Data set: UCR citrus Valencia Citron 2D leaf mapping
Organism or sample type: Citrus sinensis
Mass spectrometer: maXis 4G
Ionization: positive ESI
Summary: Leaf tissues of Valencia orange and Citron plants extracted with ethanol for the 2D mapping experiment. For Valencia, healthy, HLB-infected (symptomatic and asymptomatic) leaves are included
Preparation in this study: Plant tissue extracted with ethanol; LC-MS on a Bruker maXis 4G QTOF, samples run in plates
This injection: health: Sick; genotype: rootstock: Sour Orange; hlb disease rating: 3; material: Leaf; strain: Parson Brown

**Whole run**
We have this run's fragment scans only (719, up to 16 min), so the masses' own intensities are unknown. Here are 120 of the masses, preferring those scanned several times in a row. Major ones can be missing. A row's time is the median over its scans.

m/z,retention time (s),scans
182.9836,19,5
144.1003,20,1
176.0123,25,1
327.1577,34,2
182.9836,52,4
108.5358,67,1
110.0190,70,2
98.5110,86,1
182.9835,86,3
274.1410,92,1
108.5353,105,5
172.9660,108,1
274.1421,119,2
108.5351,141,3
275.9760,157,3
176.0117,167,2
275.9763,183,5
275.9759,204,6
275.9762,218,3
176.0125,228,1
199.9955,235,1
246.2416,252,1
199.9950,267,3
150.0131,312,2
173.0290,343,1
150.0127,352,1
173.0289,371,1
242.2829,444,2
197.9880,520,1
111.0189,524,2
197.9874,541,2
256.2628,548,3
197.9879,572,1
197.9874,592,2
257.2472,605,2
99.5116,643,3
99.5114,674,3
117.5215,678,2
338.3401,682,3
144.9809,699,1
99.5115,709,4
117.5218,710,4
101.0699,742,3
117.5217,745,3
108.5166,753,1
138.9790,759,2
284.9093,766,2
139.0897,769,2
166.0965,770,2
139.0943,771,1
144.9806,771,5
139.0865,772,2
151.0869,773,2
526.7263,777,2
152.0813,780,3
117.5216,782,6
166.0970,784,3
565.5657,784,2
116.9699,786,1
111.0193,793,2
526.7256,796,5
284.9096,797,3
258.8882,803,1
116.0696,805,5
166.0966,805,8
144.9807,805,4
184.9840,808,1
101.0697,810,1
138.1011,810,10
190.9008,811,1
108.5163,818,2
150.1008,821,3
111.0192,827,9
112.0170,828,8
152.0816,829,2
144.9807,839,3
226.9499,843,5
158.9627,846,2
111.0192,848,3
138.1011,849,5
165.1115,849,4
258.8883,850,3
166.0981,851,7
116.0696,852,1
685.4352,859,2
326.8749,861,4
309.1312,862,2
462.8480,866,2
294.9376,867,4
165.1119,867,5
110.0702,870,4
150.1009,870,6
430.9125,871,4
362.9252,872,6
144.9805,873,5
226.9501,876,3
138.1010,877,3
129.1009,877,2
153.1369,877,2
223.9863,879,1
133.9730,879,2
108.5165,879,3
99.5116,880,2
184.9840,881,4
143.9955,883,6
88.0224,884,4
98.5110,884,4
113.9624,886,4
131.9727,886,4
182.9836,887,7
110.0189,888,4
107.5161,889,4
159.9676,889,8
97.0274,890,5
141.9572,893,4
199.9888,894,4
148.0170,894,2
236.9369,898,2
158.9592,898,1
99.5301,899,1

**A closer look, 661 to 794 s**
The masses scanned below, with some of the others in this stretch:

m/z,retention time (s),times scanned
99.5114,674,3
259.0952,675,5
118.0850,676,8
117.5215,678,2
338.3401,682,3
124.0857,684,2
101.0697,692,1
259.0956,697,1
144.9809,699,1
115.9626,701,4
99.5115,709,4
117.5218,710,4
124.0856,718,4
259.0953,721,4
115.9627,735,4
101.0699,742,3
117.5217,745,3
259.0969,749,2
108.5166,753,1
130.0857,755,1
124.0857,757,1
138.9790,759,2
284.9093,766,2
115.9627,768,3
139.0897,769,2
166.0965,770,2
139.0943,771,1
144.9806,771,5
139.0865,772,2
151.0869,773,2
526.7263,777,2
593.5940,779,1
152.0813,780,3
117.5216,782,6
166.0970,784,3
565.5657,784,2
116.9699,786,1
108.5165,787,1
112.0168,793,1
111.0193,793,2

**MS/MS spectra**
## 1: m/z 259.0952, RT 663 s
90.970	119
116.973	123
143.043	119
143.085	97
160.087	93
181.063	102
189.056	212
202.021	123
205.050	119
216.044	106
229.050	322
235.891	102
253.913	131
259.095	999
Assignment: Ion formula C15H15O4+; adduct and structure open. A better scan would help confirm this.

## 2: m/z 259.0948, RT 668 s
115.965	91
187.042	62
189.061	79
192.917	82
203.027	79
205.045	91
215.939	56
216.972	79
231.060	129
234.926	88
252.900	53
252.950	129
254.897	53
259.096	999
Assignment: Ion formula C15H15O4+; adduct and structure open. A better scan would help confirm this.

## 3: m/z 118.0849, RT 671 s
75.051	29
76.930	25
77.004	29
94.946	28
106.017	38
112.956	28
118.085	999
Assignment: Likely inorganic or metal-containing ion. A better scan would help confirm this.

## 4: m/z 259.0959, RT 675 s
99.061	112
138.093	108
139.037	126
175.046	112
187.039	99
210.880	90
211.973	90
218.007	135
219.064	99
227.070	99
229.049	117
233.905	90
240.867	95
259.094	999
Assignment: Ion formula C15H15O4+; adduct and structure open. A better scan would help confirm this.

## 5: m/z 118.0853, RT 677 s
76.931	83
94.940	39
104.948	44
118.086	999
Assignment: Ion formula C5H12NO2+; adduct and structure open. A better scan would help confirm this.

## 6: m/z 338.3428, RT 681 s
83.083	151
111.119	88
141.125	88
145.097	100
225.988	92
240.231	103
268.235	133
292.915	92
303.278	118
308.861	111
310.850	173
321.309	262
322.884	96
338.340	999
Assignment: Ion formula C22H44NO+; adduct and structure open. A better scan would help confirm this.

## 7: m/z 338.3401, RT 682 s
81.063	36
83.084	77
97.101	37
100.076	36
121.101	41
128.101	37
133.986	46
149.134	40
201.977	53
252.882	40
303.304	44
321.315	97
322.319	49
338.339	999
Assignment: Probably FA 22:1 amide, C22H43NO, as [M+H]+.

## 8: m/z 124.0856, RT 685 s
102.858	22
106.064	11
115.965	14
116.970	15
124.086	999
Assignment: Likely inorganic or metal-containing ion. A better scan would help confirm this.

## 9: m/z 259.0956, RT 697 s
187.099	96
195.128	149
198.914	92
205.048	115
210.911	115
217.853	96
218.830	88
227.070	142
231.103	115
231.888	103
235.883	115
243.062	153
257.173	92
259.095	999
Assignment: Ion formula C15H15O4+; adduct and structure open. A better scan would help confirm this.

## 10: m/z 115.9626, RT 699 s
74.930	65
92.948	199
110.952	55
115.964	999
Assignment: Likely inorganic or metal-containing ion. A better scan would help confirm this.

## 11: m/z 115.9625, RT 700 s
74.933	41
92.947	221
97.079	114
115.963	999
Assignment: Likely inorganic or metal-containing ion. A better scan would help confirm this.

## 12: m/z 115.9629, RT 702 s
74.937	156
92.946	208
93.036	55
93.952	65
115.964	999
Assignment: Likely inorganic or metal-containing ion.

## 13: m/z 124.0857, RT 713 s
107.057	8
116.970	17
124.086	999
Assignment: Ion formula probably C6H10N3+. A better scan would help confirm this.

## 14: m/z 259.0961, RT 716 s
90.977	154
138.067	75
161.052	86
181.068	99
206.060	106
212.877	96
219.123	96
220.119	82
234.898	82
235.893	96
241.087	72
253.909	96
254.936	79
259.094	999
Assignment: Ion formula C15H15O4+; adduct and structure open. A better scan would help confirm this.

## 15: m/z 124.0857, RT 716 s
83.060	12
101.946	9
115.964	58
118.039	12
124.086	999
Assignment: Ion formula C6H10N3+; adduct and structure open. A better scan would help confirm this.

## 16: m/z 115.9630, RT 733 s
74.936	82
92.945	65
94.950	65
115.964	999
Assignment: Likely inorganic or metal-containing ion.

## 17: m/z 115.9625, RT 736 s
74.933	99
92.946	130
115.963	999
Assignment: Likely inorganic or metal-containing ion. A better scan would help confirm this.

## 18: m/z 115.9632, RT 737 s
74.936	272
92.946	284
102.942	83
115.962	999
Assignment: Likely inorganic or metal-containing ion. A better scan would help confirm this.

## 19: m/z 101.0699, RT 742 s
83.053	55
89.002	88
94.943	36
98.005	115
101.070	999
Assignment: Ion formula probably C4H9N2O+. A better scan would help confirm this.

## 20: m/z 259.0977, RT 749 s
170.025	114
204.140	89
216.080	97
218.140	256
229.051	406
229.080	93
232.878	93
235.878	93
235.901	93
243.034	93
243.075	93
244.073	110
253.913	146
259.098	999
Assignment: Ion formula C15H15O4+; adduct and structure open. A better scan would help confirm this.

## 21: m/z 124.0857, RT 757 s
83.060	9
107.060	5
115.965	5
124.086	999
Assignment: Ion formula probably C6H10N3+. A better scan would help confirm this.
Peaks: 83.060: C4H7N2+ | 107.060: C6H7N2+ | 124.086: C6H10N3+ precursor

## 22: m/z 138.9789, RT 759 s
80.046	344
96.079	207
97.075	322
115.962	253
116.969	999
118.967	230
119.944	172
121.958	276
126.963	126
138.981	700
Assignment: Likely inorganic or metal-containing ion. A better scan would help confirm this.

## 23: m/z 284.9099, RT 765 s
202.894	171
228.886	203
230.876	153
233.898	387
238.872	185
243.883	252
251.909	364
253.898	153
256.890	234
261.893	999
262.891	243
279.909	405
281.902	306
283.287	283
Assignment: Likely inorganic or metal-containing ion. A better scan would help confirm this.

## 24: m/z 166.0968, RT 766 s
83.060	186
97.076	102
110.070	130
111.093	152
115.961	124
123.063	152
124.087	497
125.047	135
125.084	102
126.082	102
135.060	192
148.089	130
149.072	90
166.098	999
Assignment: Likely formula C8H11N3O ([M+H]+, ion C8H12N3O+). A better scan would help confirm this.
Peaks: 83.060: C4H7N2+ | 97.076: C5H9N2+ | 110.070: C5H8N3+ | 111.093: C6H11N2+ | 124.087: C6H10N3+ | 149.072: C8H9N2O+ | 166.098: C8H12N3O+ precursor

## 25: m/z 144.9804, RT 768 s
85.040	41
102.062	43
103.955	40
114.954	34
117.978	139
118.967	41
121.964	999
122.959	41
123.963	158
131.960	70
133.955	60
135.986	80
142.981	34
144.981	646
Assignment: Likely inorganic or metal-containing ion.

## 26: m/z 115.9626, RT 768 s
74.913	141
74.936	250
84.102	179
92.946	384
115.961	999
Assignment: Likely inorganic or metal-containing ion. A better scan would help confirm this.

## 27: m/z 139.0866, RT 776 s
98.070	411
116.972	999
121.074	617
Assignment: Ion formula probably C7H11N2O+. A better scan would help confirm this.

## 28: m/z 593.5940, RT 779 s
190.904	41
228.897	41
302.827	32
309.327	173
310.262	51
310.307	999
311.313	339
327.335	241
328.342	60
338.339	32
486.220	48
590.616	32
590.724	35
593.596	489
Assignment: Tentatively CCCCCCCCCCCCCCCCCC(=O)NCCNC(=O)CCCCCCCCCCCCCCCCC or a related isomer (C38H76N2O2, [M+H]+). A better scan would help confirm this.
Peaks: 309.327: C20H41N2+ | 310.307: C20H40NO+ | 327.335: C20H43N2O+ | 593.596: C38H77N2O2+ precursor

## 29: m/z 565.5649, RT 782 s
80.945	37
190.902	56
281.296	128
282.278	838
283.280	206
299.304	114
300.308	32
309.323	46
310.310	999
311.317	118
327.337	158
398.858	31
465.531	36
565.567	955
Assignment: [M+H]+ of C36H72N2O2; probably N-[2-(hexadecanoylamino)ethyl]octadecanamide, CCCCCCCCCCCCCCCCCC(=O)NCCNC(=O)CCCCCCCCCCCCCCC or a near isomer.
Peaks: 281.296: C18H37N2+ | 282.278: C18H36NO+ | 299.304: C18H39N2O+ | 309.323: C20H41N2+ | 310.310: C20H40NO+ | 327.337: C20H43N2O+ | 565.567: C36H73N2O2+ precursor

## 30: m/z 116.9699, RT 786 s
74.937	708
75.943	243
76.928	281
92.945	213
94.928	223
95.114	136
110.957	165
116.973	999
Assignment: Likely inorganic or metal-containing ion.

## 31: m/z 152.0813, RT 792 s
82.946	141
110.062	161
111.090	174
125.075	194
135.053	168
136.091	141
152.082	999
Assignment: Ion formula probably C7H10N3O+. A better scan would help confirm this.

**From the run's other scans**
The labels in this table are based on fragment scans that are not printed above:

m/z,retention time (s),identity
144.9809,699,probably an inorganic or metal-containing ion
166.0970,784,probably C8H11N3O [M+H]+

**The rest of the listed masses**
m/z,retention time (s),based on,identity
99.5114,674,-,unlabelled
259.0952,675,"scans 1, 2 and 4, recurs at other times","probably C15H15O4+ (perhaps background, or a peak's tail)"
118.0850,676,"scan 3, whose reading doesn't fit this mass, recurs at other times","unlabelled (perhaps background, or a peak's tail)"
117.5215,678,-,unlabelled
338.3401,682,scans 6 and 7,"likely FA 22:1 amide, C22H43NO [M+H]+, usually a lab contaminant"
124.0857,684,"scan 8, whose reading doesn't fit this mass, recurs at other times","unlabelled (perhaps background, or a peak's tail)"
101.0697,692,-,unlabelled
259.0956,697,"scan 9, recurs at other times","probably C15H15O4+ (perhaps background, or a peak's tail)"
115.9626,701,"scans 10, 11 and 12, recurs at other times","probably an inorganic or metal-containing ion (perhaps background, or a peak's tail)"
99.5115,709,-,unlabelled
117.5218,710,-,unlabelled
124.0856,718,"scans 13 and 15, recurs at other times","tentatively C6H10N3+ (perhaps background, or a peak's tail)"
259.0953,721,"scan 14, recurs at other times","probably C15H15O4+ (perhaps background, or a peak's tail)"
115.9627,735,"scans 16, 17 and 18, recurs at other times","probably an inorganic or metal-containing ion (perhaps background, or a peak's tail)"
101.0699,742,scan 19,tentatively C4H9N2O+
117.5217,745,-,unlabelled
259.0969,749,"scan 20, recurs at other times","probably C15H15O4+ (perhaps background, or a peak's tail)"
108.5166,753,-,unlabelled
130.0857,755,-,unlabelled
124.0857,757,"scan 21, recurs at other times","tentatively C6H10N3+ (perhaps background, or a peak's tail)"
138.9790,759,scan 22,probably an inorganic or metal-containing ion
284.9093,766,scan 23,probably an inorganic or metal-containing ion
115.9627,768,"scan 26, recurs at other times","probably an inorganic or metal-containing ion (perhaps background, or a peak's tail)"
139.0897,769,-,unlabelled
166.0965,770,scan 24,probably C8H11N3O [M+H]+
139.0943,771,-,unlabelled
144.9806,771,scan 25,probably an inorganic or metal-containing ion
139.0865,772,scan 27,tentatively C7H11N2O+
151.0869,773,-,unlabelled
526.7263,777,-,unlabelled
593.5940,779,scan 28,"tentatively CCCCCCCCCCCCCCCCCC(=O)NCCNC(=O)CCCCCCCCCCCCCCCCC or an isomer, C38H76N2O2 [M+H]+, usually a lab contaminant"
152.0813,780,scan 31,tentatively C7H10N3O+
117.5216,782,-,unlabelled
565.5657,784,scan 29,"likely N-[2-(hexadecanoylamino)ethyl]octadecanamide or an isomer, C36H72N2O2 [M+H]+, usually a lab contaminant"
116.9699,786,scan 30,probably an inorganic or metal-containing ion
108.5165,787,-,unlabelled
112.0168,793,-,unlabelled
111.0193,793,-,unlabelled